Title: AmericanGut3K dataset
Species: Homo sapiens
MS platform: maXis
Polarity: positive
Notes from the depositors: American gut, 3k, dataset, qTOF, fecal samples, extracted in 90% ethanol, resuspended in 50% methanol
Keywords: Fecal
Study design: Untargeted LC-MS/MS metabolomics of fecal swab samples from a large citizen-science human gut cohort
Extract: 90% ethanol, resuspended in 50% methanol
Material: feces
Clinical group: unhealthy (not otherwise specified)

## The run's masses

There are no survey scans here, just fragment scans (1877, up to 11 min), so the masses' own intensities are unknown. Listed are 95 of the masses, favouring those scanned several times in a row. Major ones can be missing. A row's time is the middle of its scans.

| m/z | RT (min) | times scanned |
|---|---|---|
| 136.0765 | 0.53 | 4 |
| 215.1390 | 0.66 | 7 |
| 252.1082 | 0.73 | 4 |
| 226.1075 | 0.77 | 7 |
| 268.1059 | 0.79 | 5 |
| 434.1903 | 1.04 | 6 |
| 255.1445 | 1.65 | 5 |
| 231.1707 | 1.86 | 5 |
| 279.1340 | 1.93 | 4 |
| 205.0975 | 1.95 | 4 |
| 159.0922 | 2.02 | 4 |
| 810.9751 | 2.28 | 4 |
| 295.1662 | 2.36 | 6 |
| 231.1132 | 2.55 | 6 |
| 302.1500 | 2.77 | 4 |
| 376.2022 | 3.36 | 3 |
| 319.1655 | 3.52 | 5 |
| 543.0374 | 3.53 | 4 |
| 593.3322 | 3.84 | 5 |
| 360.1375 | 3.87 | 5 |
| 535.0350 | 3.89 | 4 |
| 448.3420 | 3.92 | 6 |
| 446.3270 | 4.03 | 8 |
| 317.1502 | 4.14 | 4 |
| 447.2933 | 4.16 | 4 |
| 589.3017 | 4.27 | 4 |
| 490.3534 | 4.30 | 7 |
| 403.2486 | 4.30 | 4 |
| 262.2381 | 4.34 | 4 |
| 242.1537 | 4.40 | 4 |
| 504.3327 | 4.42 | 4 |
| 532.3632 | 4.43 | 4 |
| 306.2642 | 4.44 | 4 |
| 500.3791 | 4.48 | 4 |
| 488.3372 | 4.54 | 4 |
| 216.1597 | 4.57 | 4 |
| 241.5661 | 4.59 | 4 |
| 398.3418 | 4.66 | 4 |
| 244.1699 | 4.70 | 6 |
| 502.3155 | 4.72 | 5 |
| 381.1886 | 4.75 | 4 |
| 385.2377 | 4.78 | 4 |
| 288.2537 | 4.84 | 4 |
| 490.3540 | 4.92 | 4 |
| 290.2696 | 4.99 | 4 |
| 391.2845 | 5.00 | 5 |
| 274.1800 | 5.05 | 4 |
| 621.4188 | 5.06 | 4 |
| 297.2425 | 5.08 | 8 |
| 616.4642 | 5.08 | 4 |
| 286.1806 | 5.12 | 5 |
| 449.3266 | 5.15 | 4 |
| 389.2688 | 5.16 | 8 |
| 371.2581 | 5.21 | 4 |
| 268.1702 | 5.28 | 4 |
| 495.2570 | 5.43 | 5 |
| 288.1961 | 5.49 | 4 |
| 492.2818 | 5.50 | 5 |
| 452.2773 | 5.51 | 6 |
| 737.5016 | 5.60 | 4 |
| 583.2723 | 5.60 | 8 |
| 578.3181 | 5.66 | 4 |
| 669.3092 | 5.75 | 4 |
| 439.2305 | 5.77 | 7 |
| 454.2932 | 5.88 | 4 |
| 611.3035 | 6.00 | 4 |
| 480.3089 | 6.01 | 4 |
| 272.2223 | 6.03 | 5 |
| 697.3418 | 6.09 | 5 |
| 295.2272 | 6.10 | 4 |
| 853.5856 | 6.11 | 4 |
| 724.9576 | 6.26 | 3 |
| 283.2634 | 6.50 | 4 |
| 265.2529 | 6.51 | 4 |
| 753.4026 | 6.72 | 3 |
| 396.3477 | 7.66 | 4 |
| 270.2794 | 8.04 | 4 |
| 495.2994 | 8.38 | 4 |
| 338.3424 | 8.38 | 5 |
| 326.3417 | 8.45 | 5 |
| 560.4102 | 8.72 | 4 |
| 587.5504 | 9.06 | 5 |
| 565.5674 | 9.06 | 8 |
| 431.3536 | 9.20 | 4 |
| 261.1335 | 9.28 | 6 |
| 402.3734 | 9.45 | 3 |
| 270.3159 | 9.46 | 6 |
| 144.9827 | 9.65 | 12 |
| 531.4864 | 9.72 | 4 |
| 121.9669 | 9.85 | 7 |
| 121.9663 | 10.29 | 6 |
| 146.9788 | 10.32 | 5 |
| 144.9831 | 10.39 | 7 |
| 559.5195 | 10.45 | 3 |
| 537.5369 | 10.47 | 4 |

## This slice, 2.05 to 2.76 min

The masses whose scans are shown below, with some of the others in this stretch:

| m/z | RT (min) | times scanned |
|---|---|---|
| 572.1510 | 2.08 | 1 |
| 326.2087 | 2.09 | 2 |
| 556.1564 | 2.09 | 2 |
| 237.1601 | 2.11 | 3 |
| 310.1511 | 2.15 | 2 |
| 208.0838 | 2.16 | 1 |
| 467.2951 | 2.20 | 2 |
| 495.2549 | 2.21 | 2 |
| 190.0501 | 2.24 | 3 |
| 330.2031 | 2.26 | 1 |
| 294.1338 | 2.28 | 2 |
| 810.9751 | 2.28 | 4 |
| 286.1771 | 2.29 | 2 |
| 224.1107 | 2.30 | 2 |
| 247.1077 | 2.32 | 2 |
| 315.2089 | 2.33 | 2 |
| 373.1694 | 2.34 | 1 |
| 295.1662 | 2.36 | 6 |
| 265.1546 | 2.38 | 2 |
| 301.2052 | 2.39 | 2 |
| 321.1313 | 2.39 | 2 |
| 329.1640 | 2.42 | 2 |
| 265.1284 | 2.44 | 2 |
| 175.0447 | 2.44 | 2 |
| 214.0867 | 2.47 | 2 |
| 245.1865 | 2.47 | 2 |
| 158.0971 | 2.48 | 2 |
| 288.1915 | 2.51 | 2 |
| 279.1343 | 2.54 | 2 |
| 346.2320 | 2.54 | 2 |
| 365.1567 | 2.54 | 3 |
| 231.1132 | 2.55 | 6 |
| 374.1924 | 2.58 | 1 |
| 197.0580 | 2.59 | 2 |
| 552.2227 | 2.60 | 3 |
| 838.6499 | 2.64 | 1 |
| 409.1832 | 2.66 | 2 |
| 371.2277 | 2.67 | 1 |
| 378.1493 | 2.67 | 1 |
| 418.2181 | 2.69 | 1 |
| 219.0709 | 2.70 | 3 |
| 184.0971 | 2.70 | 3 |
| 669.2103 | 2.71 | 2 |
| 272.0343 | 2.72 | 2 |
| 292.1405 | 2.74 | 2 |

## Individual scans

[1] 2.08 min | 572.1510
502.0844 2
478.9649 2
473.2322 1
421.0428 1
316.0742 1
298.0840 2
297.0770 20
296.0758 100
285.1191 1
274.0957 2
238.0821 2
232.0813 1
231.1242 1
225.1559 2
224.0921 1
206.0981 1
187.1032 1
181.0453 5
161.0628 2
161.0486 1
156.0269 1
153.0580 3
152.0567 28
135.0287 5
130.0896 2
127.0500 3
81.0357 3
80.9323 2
Ion formula probably C20H27N7O11P+.
Annotated peaks: 135.0287 = C4H7O5+
Possible structures for C20H26N7O11P [M+H]+ (probability): Cc1cn(C2CC(OP(=O)(O)OCC3OC(n4cnc5c(=O)[nH]c(N)nc54)CC3O)C(CO)O2)c(=O)[nH]c1=O: 0.22 | Cc1cn(C2CC(CO)C(OP(=O)(O)OCC3OC(n4cnc5c(=O)[nH]c(N)nc54)CC3O)O2)c(=O)[nH]c1=O: 0.04 | Cc1cn(C2CC(O)C(COP(=O)(O)OC3CC(n4cnc5c(=O)[nH]c(N)nc54)OC3CO)O2)c(=O)[nH]c1=O: 0.04 | not listed: 0.70

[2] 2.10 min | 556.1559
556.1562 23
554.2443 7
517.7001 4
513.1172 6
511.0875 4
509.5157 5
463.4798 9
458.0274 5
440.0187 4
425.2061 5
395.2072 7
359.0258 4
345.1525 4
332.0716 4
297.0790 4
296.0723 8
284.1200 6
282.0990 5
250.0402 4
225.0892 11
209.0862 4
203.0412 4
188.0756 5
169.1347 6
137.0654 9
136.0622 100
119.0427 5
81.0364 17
Ion C20H27N7O10P+, likely [M+H]+ of C20H26N7O10P; structure open.
Annotated peaks: 556.1562 = C20H27N7O10P+ (precursor) | 513.1172 = C18H22N6O10P+ (C2H5N lost) | 395.2072 = C17H27N6O5+ (C3NO5P lost) | 169.1347 = C9H17N2O+ | 136.0622 = C5H6N5+
Possible structures for C20H26N7O10P [M+H]+ (probability): Cc1cn(C2CC(OP(=O)(O)OCC3OC(n4cnc5c(N)ncnc54)CC3O)C(CO)O2)c(=O)[nH]c1=O: 0.39 | Cc1cn(C2CC(O)C(COP(=O)(O)OC3CC(n4cnc5c(N)ncnc54)OC3CO)O2)c(=O)[nH]c1=O: 0.11 | Cc1cn(C2CC(O)C(COP(=O)(O)OCC3OC(n4cnc5c(N)ncnc54)CC3O)O2)c(=O)[nH]c1=O: 0.05 | Cc1cn(C2CC(O)C(COP(=O)(O)OC3CC(n4cnc5cnc(N)nc54)OC3CO)O2)c(=O)[nH]c1=O: 0.04 | Cc1cn(C2CC(CO)C(OP(=O)(O)OCC3OC(n4cnc5c(N)ncnc54)CC3O)O2)c(=O)[nH]c1=O: 0.04 | not listed: 0.37

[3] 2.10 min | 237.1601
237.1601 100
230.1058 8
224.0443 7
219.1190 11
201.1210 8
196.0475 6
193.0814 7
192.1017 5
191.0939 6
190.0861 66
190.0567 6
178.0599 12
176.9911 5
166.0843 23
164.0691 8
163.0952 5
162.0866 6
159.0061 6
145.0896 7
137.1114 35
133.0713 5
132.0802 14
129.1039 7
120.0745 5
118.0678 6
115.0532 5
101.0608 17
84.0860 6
Ion formula probably C13H21N2O2+.

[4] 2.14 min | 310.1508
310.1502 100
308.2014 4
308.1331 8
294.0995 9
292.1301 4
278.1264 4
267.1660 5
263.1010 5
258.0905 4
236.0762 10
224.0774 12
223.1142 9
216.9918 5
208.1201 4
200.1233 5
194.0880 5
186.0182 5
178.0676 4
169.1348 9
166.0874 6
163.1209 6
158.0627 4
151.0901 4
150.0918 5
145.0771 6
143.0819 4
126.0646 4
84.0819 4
Losses from the precursor: CH4O to 278.1264. Low-mass fragments fit 169.1348 C9H17N2O+, 145.0771 C9H9N2+, 143.0819 C6H11N2O2+, 84.0819 C5H10N+.

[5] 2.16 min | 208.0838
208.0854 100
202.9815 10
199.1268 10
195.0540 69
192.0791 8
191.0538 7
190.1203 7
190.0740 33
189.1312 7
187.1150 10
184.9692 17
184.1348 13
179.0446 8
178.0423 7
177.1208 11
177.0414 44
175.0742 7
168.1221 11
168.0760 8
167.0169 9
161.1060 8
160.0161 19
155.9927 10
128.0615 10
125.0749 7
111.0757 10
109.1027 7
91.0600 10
Ion formula probably C8H10N5O2+. This spectrum alone may not be enough to confirm it.

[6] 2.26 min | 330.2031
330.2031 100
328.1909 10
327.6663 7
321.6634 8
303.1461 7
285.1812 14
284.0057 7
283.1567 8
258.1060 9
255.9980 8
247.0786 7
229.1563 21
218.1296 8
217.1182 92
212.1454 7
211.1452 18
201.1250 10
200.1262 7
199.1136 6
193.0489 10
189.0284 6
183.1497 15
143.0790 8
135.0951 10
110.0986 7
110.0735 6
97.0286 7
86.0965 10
Ion formula probably C15H28N3O5+.

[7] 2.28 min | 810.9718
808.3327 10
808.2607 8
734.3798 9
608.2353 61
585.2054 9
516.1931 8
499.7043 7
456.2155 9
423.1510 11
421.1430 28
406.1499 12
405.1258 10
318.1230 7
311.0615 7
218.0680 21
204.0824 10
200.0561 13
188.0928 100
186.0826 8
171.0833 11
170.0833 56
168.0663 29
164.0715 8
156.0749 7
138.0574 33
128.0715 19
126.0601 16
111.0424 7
Low-mass fragments fit 168.0663 C8H10NO3+, 128.0715 C6H10NO2+.

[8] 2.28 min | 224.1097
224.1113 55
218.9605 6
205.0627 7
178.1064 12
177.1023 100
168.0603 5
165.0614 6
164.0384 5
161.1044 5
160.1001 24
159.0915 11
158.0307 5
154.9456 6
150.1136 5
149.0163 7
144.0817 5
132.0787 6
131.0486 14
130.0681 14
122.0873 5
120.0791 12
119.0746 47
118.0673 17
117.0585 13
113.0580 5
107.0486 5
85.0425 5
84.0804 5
Low-mass fragments fit 144.0817 C10H10N+.

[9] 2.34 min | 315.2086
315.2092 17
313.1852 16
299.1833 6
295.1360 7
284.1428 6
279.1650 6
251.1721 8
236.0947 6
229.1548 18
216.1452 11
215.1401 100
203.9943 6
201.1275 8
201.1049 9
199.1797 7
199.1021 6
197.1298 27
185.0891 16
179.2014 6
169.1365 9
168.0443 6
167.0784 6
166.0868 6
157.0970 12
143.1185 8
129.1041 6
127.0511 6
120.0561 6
Low-mass fragments fit 143.1185 C7H15N2O+, 127.0511 C5H7N2O2+.

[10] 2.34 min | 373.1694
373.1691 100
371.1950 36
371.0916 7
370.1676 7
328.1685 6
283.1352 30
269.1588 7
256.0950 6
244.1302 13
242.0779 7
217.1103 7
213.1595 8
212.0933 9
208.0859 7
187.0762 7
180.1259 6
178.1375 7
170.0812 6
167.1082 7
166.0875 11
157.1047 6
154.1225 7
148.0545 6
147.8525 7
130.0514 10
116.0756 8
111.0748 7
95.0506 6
Low-mass fragments fit 166.0875 C9H12NO2+.

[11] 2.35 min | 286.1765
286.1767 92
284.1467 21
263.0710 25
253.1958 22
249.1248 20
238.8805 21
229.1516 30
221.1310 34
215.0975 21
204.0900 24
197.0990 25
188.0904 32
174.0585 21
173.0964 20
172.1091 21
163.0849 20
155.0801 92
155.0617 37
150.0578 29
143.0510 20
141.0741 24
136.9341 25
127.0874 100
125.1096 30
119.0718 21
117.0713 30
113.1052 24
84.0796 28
Ion formula probably C13H24N3O4+. This scan alone may not settle the call.

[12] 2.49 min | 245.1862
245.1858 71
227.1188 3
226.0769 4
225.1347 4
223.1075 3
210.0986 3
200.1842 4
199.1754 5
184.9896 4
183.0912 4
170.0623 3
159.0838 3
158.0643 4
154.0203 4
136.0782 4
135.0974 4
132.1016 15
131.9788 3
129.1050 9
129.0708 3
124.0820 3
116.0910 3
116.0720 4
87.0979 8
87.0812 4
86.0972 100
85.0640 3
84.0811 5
Ion C12H25N2O3+, likely [M+H]+ of C12H24N2O3; structure open. Class: Carboxylic acids and derivatives.
Annotated peaks: 245.1858 = C12H25N2O3+ (precursor) | 132.1016 = C6H14NO2+ (C6H11NO lost) | 86.0972 = C5H12N+ (C7H13NO3 lost) | 84.0811 = C5H10N+ (C7H15NO3 lost)
Possible structures for C12H24N2O3 [M+H]+ (probability): Leucylleucine, CC(C)CC(N)C(=O)NC(CC(C)C)C(=O)O: 0.26 | H-Leu-Ile-OH, CCC(C)C(NC(=O)C(N)CC(C)C)C(=O)O: 0.06 | H-Ile-Leu-OH, CCC(C)C(N)C(=O)NC(CC(C)C)C(=O)O: 0.03 | not listed: 0.65

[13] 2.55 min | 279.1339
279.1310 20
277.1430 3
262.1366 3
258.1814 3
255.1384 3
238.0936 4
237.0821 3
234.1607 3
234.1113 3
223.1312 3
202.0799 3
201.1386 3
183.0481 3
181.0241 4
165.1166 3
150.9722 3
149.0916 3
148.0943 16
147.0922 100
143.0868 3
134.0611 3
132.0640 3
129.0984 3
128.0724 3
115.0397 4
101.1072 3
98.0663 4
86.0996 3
[M+H]+ of C14H18N2O4, probably alpha-ribazole, Cc1cc2ncn(C3OC(CO)C(O)C3O)c2cc1C. This scan alone may not settle the call.
Annotated peaks: 147.0922 = C9H11N2+ (*n1cnc2cc(C)c(C)cc21)
Possible structures for C14H18N2O4 [M+H]+ (probability): alpha-ribazole, Cc1cc2ncn(C3OC(CO)C(O)C3O)c2cc1C: 0.74 | not listed: 0.26

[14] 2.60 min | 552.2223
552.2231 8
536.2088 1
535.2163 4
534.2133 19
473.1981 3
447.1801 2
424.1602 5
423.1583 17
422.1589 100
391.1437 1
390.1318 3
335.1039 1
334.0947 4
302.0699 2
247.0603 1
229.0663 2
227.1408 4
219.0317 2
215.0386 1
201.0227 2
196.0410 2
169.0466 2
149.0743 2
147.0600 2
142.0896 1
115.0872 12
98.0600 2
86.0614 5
Losses from the precursor: H2O to 534.2133. Low-mass fragments fit 115.0872 C5H11N2O+.

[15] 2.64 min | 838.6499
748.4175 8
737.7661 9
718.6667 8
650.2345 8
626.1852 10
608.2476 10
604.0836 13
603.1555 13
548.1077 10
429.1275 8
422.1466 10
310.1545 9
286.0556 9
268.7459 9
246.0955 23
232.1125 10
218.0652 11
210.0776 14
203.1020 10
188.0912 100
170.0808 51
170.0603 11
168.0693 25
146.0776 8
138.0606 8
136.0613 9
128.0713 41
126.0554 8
Low-mass fragments fit 128.0713 C6H10NO2+, 126.0554 C6H8NO2+.

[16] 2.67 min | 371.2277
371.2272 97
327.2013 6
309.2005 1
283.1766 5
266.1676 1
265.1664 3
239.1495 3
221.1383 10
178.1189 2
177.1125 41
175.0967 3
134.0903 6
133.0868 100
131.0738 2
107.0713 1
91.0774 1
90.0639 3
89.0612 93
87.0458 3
[M+H]+ of C16H34O9: Octaethylene glycol, OCCOCCOCCOCCOCCOCCOCCOCCO. Class: Organooxygen compounds.
Annotated peaks: 371.2272 = C16H35O9+ (precursor) | 283.1766 = C12H27O7+ (*OCCOCCOCCOCCOCCOCCO) | 177.1125 = C8H17O4+ (*CCOCCOCCOCCO) | 133.0868 = C6H13O3+ (*CCOCCOCCO)
Possible structures for C16H34O9 [M+H]+ (probability): Octaethylene glycol, OCCOCCOCCOCCOCCOCCOCCOCCO: 0.91 | not listed: 0.09

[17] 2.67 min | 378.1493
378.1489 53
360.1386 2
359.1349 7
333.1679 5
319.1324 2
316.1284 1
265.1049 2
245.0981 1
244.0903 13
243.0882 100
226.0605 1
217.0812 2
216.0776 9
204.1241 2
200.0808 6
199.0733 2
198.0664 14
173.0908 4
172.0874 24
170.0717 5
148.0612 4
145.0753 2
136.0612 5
Tentatively Riboflavin, Cc1cc2nc3c(=O)[nH]c(=O)nc-3n(CC(O)C(O)C(O)CO)c2cc1C (C17H20N4O6, [M+H]+). Class: Pteridines and derivatives. What was isolated is the M+1 isotope of that ion.

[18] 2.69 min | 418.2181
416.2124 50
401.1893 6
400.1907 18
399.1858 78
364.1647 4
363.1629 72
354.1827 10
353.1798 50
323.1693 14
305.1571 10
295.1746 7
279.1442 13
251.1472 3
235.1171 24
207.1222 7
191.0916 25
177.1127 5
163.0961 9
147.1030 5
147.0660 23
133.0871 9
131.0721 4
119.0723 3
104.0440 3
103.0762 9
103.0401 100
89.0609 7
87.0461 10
Low-mass fragments fit 147.0660 C6H11O4+, 133.0871 C6H13O3+, 103.0762 C5H11O2+, 103.0401 C4H7O3+.

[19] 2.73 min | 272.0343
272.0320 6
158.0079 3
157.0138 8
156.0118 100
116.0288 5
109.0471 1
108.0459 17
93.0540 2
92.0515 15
Ranked ion formulas (unconfirmed): C9H10N3O5S+ 0.22.

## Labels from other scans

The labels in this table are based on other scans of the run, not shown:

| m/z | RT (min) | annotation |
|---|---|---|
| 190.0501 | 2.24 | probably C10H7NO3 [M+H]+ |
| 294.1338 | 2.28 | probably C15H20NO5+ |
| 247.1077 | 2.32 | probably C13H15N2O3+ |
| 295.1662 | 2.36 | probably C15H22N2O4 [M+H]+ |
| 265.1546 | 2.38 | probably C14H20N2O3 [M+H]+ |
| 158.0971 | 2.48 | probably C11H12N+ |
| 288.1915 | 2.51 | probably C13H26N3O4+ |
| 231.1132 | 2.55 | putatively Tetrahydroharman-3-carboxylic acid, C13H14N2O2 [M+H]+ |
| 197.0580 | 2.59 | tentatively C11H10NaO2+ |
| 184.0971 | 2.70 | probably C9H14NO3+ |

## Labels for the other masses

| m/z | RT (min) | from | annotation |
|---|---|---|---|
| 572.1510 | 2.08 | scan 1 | tentatively C20H27N7O11P+ |
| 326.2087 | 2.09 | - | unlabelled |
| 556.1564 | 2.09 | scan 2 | probably C20H26N7O10P [M+H]+ |
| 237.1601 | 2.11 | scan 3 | tentatively C13H21N2O2+ |
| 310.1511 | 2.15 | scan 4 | unlabelled |
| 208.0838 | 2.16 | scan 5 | tentatively C8H10N5O2+ |
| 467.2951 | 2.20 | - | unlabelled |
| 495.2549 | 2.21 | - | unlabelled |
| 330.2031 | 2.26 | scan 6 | tentatively C15H28N3O5+ |
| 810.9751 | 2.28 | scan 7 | unlabelled |
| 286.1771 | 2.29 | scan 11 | tentatively C13H24N3O4+ |
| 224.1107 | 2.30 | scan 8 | unlabelled |
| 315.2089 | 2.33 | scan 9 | unlabelled |
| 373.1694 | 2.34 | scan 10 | unlabelled |
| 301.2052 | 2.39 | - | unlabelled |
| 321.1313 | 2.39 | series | probably an ethoxylated polymer, one of a series 44.026 Da apart in neutral mass |
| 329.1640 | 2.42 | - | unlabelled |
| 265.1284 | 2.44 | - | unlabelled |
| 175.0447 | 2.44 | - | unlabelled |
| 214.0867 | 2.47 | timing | probably [M+H-NH3]+ of the molecule that gives 231.1132 (putatively Tetrahydroharman-3-carboxylic acid) |
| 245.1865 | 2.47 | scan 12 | probably C12H24N2O3 [M+H]+ |
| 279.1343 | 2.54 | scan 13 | likely alpha-ribazole, C14H18N2O4 [M+H]+ |
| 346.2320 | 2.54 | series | probably an ethoxylated polymer, one of a series 44.026 Da apart in neutral mass |
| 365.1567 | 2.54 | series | probably an ethoxylated polymer, one of a series 44.026 Da apart in neutral mass |
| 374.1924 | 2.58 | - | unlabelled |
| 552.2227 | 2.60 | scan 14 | unlabelled |
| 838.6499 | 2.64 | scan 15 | unlabelled |
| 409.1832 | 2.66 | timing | probably [M+K]+ of the molecule that gives 371.2277 (Octaethylene glycol), usually a lab contaminant |
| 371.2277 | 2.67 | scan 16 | Octaethylene glycol, C16H34O9 [M+H]+, usually a lab contaminant |
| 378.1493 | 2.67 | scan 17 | perhaps an isotope peak of C17H21N4O6+ |
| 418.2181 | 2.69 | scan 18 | unlabelled |
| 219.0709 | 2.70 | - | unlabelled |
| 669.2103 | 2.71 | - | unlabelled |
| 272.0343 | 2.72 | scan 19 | unlabelled |
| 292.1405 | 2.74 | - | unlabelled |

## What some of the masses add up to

- At 2.55 min, 2 masses probably come from one molecule, putatively Tetrahydroharman-3-carboxylic acid (C13H14N2O2): 231.1132 [M+H]+ and 214.0867 [M+H-NH3]+.
- At 2.67 min, 2 masses probably come from one molecule, Octaethylene glycol (C16H34O9), usually a lab contaminant: 371.2277 [M+H]+ and 409.1832 [M+K]+.